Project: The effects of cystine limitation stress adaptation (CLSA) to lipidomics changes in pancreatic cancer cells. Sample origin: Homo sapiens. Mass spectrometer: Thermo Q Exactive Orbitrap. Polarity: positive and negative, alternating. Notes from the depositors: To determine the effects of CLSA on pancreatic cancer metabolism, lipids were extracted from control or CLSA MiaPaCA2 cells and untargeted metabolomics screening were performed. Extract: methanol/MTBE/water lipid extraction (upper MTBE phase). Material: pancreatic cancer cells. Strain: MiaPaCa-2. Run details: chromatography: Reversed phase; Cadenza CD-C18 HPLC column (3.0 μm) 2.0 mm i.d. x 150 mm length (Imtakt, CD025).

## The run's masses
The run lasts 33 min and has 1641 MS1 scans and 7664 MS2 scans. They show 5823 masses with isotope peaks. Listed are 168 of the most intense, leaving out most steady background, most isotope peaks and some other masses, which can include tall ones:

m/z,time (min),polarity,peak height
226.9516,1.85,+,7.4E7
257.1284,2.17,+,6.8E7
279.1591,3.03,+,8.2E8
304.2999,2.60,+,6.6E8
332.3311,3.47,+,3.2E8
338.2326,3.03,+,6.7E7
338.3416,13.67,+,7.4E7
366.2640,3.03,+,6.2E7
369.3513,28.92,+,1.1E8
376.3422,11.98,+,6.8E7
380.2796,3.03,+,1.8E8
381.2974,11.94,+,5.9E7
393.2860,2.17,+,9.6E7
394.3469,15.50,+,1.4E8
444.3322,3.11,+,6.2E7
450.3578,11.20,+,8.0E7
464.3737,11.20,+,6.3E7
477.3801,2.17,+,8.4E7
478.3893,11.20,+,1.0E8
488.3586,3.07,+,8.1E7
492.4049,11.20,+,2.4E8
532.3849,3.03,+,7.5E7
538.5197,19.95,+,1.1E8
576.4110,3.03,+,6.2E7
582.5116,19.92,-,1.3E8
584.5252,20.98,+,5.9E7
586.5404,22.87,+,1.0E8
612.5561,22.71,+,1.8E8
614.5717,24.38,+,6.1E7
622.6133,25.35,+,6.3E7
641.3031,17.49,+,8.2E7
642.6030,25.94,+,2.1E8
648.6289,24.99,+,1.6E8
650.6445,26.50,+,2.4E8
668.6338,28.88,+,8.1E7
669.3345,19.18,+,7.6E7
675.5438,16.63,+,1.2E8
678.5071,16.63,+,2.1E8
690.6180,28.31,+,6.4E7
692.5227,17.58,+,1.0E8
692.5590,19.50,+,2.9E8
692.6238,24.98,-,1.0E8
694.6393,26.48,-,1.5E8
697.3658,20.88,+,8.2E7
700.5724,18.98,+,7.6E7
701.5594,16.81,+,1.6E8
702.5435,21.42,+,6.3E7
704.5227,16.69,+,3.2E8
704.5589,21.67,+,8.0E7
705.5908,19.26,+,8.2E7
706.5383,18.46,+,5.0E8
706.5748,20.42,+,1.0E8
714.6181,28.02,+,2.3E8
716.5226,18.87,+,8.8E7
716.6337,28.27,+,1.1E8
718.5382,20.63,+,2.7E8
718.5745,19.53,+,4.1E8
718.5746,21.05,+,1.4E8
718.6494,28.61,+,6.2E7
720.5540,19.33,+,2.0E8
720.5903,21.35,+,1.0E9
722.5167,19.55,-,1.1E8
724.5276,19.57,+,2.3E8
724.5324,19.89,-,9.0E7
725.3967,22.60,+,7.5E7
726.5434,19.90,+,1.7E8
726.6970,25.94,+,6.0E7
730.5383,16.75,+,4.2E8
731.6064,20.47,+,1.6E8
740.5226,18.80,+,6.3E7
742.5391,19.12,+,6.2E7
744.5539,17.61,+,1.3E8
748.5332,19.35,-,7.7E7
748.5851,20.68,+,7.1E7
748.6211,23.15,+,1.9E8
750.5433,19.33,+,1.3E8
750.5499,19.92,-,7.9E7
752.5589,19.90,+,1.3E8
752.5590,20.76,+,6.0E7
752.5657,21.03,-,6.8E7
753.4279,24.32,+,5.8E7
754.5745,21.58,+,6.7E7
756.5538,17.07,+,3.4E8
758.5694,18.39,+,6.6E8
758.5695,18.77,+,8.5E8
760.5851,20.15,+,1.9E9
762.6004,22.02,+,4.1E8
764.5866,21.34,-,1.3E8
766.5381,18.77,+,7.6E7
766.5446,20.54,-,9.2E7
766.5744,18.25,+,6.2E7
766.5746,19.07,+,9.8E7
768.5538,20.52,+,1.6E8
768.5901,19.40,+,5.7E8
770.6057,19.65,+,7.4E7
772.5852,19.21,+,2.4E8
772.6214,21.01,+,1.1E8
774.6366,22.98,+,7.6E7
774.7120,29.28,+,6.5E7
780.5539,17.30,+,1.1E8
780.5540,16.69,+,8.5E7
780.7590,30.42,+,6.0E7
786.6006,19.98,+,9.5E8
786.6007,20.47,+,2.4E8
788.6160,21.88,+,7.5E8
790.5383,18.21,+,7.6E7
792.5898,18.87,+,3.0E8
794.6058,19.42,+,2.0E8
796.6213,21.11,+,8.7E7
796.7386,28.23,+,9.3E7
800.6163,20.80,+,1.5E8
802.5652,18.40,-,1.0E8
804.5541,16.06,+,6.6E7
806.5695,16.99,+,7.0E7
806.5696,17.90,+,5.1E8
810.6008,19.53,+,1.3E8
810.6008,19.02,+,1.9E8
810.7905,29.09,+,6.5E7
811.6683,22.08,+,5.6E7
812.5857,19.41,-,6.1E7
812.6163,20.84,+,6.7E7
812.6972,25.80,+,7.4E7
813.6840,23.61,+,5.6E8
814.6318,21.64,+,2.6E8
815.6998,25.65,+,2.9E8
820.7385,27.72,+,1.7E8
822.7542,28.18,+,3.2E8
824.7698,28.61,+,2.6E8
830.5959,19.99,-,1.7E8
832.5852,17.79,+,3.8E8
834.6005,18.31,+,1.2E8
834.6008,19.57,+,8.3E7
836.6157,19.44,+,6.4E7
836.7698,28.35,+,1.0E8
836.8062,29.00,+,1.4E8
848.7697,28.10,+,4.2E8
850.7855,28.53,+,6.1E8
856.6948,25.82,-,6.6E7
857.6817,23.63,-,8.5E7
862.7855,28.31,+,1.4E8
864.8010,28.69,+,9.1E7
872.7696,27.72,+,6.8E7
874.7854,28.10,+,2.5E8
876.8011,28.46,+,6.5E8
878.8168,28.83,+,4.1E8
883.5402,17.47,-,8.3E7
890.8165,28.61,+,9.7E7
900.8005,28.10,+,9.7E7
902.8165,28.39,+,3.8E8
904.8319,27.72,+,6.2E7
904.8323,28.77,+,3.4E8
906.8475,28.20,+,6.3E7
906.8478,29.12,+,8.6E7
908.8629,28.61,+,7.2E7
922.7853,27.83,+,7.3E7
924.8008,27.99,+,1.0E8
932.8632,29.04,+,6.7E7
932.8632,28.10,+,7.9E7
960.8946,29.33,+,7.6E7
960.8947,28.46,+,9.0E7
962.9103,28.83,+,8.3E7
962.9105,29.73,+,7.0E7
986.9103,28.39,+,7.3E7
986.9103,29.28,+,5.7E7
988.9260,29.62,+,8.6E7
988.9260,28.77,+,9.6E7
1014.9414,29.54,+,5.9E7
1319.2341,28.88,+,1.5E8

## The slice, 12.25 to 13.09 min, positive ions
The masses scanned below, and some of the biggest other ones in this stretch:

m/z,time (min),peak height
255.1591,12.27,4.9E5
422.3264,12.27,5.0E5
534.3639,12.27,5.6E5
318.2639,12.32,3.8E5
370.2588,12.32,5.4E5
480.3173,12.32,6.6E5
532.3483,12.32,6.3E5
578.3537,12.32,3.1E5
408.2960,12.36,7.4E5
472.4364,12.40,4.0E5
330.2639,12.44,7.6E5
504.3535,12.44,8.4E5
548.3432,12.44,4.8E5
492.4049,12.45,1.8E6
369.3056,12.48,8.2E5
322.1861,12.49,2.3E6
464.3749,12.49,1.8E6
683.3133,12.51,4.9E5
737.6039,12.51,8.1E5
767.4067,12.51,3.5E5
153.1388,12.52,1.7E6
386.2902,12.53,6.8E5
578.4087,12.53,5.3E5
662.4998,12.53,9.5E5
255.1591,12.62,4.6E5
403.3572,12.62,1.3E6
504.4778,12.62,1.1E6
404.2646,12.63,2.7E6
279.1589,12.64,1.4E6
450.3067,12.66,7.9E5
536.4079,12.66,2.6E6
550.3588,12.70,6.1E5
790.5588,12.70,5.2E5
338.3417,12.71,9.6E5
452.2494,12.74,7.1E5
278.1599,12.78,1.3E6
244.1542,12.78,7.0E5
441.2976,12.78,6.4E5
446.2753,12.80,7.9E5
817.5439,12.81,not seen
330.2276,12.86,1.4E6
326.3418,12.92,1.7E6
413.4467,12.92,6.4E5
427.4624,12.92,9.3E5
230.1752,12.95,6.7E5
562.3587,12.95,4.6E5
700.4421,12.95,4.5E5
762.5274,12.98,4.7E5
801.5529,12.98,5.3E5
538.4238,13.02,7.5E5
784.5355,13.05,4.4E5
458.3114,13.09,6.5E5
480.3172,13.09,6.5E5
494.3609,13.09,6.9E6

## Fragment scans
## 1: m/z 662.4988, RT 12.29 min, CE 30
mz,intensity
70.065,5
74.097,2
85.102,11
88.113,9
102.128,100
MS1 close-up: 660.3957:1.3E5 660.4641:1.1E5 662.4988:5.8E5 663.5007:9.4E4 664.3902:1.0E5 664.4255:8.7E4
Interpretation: Best formula C39H67NO7 as [M+H]+; not identified further.
Peak formulas, by exact mass: 70.065 = C4H8N+ | 85.102 = C6H13+ | 88.113 = C5H14N+ | 102.128 = C6H16N+

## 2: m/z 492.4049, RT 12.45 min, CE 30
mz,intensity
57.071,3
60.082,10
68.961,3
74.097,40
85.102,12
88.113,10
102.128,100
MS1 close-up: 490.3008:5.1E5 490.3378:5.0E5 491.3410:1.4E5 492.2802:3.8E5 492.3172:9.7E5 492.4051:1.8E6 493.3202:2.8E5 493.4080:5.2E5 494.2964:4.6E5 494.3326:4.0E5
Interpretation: Tentative composition C30H54NO4+.
Peak formulas, by exact mass: 85.102 = C6H13+

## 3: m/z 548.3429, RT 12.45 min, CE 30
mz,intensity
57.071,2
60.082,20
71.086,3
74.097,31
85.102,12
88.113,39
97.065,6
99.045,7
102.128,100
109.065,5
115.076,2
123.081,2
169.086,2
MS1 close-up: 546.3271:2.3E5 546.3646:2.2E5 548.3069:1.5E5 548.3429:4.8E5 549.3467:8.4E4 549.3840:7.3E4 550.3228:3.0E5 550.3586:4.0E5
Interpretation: Tentative formulas, best first: C27H50NO10+ 0.80. Under C27H50NO10+: assigned product ions: 109.065 C7H9O+, 99.045 C5H7O2+, 97.065 C6H9O+, 85.102 C6H13+.

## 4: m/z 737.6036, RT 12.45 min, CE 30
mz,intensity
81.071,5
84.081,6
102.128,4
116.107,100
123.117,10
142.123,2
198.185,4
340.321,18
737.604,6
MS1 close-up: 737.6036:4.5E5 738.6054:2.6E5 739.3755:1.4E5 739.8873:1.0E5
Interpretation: Tentative formulas, best first: C43H81N2O7+ 0.82. Under C43H81N2O7+: assigned ions: 340.321 C21H42NO2+, 123.117 C9H15+, 116.107 C6H14NO+, 84.081 C5H10N+, 81.071 C6H9+.

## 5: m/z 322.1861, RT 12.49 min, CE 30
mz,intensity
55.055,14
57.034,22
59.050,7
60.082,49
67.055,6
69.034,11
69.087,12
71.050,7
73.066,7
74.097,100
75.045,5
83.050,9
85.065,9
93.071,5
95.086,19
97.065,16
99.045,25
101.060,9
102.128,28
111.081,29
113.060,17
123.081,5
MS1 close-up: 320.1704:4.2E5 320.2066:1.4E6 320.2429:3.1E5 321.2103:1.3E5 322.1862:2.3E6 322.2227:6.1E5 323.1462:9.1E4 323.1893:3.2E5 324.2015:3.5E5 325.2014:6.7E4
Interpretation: Tentative composition C14H28NO7+.
Peak formulas, by exact mass: 55.055 = C4H7+ | 57.034 = C3H5O+ | 59.050 = C3H7O+ | 67.055 = C5H7+ | 69.034 = C4H5O+ | 71.050 = C4H7O+ | 73.066 = C4H9O+ | 75.045 = C3H7O2+ | 83.050 = C5H7O+ | 85.065 = C5H9O+ | 93.071 = C7H9+ | 95.086 = C7H11+ | 97.065 = C6H9O+ | 99.045 = C5H7O2+ | 101.060 = C5H9O2+ | 111.081 = C7H11O+ | 113.060 = C6H9O2+ | 123.081 = C8H11O+

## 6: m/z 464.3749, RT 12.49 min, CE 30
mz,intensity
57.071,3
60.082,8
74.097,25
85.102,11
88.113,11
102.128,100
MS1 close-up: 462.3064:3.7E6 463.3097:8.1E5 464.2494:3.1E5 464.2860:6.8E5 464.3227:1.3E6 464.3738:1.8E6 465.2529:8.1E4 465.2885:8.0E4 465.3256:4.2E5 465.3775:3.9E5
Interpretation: Tentative formulas, best first: C28H50NO4+ 0.68. Under C28H50NO4+: peaks explained: 102.128 C6H16N+, 88.113 C5H14N+, 85.102 C6H13+, 74.097 C4H12N+, 60.082 C3H10N+. The spectrum may be mixed.

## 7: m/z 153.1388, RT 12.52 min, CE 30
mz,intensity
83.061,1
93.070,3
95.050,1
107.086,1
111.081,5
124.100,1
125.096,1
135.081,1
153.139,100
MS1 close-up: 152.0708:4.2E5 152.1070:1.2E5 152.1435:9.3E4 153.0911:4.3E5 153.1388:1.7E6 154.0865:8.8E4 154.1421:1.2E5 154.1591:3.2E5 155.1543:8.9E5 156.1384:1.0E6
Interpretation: Tentative composition C9H17N2+.

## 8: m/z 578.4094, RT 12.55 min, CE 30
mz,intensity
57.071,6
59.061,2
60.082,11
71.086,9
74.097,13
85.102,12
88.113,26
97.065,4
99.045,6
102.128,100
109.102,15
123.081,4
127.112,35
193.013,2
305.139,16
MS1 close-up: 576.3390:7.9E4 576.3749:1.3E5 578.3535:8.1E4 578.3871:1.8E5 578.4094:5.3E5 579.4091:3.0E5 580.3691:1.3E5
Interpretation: Fragments with one fitting formula: 127.112 C8H15O+, 109.102 C8H13+, 102.128 C6H16N+, 99.045 C5H7O2+, 88.113 C5H14N+, 85.102 C6H13+, 74.097 C4H12N+, 71.086 C5H11+, 57.071 C4H9+. Tentative formulas, best first: C30H62NO5P2+ 0.22.

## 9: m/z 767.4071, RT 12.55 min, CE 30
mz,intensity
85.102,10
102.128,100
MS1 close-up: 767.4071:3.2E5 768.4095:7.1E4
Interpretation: Fragments with one fitting formula: 102.128 C6H16N+, 85.102 C6H13+.

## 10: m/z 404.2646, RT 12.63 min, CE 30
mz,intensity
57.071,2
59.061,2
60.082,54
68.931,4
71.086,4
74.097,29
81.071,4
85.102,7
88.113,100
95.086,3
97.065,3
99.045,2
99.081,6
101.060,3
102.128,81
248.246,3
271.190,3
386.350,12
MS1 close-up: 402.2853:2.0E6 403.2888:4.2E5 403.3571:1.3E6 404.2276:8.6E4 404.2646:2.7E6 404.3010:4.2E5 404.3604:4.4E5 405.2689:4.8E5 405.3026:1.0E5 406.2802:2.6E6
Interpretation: Tentative formulas, best first: C20H38NO7+ 0.85. Under C20H38NO7+: assigned product ions: 99.081 C6H11O+, 85.102 C6H13+, 81.071 C6H9+, 71.086 C5H11+.

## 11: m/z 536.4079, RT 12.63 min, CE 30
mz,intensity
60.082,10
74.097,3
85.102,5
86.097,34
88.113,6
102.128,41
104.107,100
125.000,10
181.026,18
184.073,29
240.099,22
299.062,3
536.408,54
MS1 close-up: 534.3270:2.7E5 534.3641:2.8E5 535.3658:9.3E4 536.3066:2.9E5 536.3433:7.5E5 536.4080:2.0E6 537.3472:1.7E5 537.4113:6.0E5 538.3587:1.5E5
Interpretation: A weak lead: LPC O-20:1, C28H58NO6P, [M+H]+.
Peak formulas, by exact mass: 60.082 = C3H10N+ | 85.102 = C6H13+ | 86.097 = C5H12N+ | 88.113 = C5H14N+ | 102.128 = C6H16N+ | 104.107 = C5H14NO+ | 125.000 = C2H6O4P+ | 181.026 = C5H10O5P+ | 184.073 = C5H15NO4P+ | 240.099 = C8H19NO5P+ | 536.408 = C28H59NO6P+ precursor

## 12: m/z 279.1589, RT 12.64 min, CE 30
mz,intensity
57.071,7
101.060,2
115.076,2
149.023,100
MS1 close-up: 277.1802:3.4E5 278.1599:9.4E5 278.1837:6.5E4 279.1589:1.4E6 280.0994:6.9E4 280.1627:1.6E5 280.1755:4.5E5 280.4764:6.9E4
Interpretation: Composition C16H23O4+; not identified further.
Peak formulas, by exact mass: 57.071 = C4H9+ | 149.023 = C8H5O3+

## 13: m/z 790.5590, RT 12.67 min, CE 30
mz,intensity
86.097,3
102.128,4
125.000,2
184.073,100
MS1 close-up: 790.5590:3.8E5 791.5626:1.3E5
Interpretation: Likely formula C42H80NO10P ([M+H]+, ion C42H81NO10P+).
Peak formulas, by exact mass: 184.073 = C5H15NO4P+

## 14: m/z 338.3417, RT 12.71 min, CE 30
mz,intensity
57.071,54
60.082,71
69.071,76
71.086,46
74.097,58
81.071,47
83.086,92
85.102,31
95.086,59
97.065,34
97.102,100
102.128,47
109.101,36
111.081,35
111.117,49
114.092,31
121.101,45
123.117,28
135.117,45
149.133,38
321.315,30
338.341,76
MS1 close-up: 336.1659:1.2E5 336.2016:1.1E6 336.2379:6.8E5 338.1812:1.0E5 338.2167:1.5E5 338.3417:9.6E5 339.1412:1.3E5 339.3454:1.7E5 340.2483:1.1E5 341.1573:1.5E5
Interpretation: [M+H]+ of C22H43NO. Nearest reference: FA 22:1 amide; the fit is partial. The chain is known only by its carbons and double bonds.
Peak formulas, by exact mass: 57.071 = C4H9+ | 69.071 = C5H9+ | 71.086 = C5H11+ | 81.071 = C6H9+ | 83.086 = C6H11+ | 85.102 = C6H13+ | 95.086 = C7H11+ | 97.065 = C6H9O+ | 97.102 = C7H13+ | 109.101 = C8H13+ | 111.081 = C7H11O+ | 111.117 = C8H15+ | 114.092 = C6H12NO+ | 121.101 = C9H13+ | 123.117 = C9H15+ | 135.117 = C10H15+ | 149.133 = C11H17+ | 321.315 = C22H41O+ | 338.341 = C22H44NO+ precursor

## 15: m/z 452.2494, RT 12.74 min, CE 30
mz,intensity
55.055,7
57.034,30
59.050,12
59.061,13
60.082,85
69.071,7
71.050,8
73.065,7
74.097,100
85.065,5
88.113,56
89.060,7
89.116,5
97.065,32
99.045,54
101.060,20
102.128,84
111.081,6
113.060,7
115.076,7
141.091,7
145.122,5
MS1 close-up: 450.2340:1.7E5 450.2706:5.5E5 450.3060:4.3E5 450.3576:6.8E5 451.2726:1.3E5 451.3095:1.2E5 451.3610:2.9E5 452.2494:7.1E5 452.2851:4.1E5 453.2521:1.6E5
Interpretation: Precursor ion composition C20H38NO10+; no structure assigned.
Peak formulas, by exact mass: 55.055 = C4H7+ | 57.034 = C3H5O+ | 59.050 = C3H7O+ | 69.071 = C5H9+ | 71.050 = C4H7O+ | 73.065 = C4H9O+ | 85.065 = C5H9O+ | 89.060 = C4H9O2+ | 97.065 = C6H9O+ | 99.045 = C5H7O2+ | 101.060 = C5H9O2+ | 111.081 = C7H11O+ | 113.060 = C6H9O2+ | 115.076 = C6H11O2+ | 141.091 = C8H13O2+ | 145.122 = C8H17O2+

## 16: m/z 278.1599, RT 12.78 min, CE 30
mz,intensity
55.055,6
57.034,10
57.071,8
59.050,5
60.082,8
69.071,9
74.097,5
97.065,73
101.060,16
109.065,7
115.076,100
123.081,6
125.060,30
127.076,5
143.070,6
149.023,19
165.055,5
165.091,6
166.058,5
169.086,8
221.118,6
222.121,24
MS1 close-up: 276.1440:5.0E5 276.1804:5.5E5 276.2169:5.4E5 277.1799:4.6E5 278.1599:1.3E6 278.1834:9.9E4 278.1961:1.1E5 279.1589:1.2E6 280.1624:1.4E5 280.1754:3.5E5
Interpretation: Likely formula C12H20O6 ([M+NH4]+, ion C12H24NO6+).
Peak formulas, by exact mass: 55.055 = C4H7+ | 57.034 = C3H5O+ | 57.071 = C4H9+ | 59.050 = C3H7O+ | 69.071 = C5H9+ | 97.065 = C6H9O+ | 101.060 = C5H9O2+ | 109.065 = C7H9O+ | 115.076 = C6H11O2+ | 123.081 = C8H11O+ | 125.060 = C7H9O2+ | 127.076 = C7H11O2+ | 143.070 = C7H11O3+ | 149.023 = C8H5O3+ | 165.055 = C9H9O3+ | 165.091 = C10H13O2+ | 169.086 = C9H13O3+

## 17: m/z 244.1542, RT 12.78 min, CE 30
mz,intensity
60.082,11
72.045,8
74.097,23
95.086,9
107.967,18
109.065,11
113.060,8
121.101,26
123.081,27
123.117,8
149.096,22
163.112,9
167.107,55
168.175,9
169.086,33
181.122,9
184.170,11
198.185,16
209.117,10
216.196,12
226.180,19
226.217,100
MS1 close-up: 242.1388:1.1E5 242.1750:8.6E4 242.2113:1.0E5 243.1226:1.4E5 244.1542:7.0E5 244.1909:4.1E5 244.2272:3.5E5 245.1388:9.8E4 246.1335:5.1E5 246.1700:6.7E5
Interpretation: Composition C12H22NO4+; not identified further. The spectrum may be mixed.
Peak formulas, by exact mass: 95.086 = C7H11+ | 109.065 = C7H9O+ | 113.060 = C6H9O2+ | 121.101 = C9H13+ | 123.081 = C8H11O+ | 123.117 = C9H15+ | 149.096 = C10H13O+ | 163.112 = C11H15O+ | 167.107 = C10H15O2+ | 169.086 = C9H13O3+ | 181.122 = C11H17O2+ | 209.117 = C12H17O3+

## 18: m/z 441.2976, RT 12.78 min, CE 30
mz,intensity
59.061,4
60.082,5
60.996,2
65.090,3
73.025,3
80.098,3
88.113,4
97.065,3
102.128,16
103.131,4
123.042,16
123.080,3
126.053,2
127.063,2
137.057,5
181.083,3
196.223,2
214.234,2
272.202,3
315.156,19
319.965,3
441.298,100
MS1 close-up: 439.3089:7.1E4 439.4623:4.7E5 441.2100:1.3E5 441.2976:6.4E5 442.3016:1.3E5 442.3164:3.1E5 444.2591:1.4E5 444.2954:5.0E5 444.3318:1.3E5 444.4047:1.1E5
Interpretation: Composition C26H42NaO4+; not identified further. This ion alone may not settle the call.

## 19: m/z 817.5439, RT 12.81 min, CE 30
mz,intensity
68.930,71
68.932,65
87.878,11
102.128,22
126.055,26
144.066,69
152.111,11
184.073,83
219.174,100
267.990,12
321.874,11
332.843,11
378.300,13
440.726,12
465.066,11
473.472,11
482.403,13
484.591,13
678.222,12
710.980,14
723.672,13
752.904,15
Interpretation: Fragments with one fitting formula: 144.066 C6H10NO3+, 126.055 C6H8NO2+, 102.128 C6H16N+.

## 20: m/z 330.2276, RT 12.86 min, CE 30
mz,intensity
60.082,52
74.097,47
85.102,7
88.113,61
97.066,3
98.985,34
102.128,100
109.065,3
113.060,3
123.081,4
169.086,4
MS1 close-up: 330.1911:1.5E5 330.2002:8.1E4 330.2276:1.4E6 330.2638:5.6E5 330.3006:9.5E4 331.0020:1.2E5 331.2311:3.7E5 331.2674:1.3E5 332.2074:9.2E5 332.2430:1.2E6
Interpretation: Tentative composition C17H32NO5+. This ion alone may not settle the call.
Peak formulas, by exact mass: 60.082 = C3H10N+ | 74.097 = C4H12N+ | 85.102 = C6H13+ | 88.113 = C5H14N+ | 102.128 = C6H16N+ | 123.081 = C8H11O+

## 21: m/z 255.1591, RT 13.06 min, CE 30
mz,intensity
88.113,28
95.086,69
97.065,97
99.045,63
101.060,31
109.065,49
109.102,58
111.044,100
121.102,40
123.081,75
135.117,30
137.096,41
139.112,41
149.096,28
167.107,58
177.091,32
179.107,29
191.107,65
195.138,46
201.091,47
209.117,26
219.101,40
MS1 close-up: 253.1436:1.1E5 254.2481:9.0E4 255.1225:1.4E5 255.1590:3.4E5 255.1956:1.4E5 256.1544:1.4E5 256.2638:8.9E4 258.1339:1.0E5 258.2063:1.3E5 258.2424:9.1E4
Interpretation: Likely formula C14H22O4 ([M+H]+, ion C14H23O4+).
Peak formulas, by exact mass: 95.086 = C7H11+ | 97.065 = C6H9O+ | 99.045 = C5H7O2+ | 101.060 = C5H9O2+ | 109.065 = C7H9O+ | 109.102 = C8H13+ | 111.044 = C6H7O2+ | 121.102 = C9H13+ | 123.081 = C8H11O+ | 135.117 = C10H15+ | 137.096 = C9H13O+ | 139.112 = C9H15O+ | 149.096 = C10H13O+ | 167.107 = C10H15O2+ | 177.091 = C11H13O2+ | 179.107 = C11H15O2+ | 191.107 = C12H15O2+ | 195.138 = C12H19O2+ | 209.117 = C12H17O3+

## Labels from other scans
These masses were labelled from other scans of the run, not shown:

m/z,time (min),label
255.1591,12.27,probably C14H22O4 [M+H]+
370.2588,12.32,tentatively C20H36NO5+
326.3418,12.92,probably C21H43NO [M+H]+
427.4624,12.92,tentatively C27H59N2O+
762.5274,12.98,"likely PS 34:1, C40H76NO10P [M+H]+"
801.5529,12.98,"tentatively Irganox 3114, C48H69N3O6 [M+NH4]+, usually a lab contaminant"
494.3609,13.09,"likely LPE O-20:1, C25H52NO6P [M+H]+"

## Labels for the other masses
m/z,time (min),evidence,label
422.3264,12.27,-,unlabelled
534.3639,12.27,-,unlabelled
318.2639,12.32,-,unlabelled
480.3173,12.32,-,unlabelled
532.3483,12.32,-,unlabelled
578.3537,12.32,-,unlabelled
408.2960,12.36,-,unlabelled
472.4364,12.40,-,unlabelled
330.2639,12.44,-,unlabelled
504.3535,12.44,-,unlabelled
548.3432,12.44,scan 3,unlabelled
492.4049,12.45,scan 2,tentatively C30H54NO4+
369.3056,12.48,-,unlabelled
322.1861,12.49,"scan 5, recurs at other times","tentatively C14H28NO7+ (perhaps background, or a peak's tail)"
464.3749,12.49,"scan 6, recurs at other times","unlabelled (perhaps background, or a peak's tail)"
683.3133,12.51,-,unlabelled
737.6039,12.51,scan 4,unlabelled
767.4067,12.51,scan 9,unlabelled
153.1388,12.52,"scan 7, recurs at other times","tentatively C9H17N2+ (perhaps background, or a peak's tail)"
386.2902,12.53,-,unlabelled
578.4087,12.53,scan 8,unlabelled
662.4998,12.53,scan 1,probably C39H67NO7 [M+H]+
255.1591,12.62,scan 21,probably C14H22O4 [M+H]+
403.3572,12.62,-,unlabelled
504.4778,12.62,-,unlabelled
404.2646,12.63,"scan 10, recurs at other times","unlabelled (perhaps background, or a peak's tail)"
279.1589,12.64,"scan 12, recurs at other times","C16H23O4+ (perhaps background, or a peak's tail)"
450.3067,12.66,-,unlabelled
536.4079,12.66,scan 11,"tentatively LPC O-20:1, C28H58NO6P [M+H]+"
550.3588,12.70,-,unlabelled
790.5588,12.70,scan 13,probably C42H80NO10P [M+H]+
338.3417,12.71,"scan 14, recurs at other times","tentatively FA 22:1 amide or an isomer, C22H43NO [M+H]+, usually a lab contaminant (perhaps background, or a peak's tail)"
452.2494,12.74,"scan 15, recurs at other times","C20H38NO10+ (perhaps background, or a peak's tail)"
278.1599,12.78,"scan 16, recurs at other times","probably C12H20O6 [M+NH4]+ (perhaps background, or a peak's tail)"
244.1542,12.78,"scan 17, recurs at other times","C12H22NO4+ (the spectrum may be mixed) (perhaps background, or a peak's tail)"
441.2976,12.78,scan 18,probably C26H42NaO4+
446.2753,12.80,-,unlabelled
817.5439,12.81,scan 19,unlabelled
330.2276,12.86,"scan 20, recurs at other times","tentatively C17H32NO5+ (perhaps background, or a peak's tail)"
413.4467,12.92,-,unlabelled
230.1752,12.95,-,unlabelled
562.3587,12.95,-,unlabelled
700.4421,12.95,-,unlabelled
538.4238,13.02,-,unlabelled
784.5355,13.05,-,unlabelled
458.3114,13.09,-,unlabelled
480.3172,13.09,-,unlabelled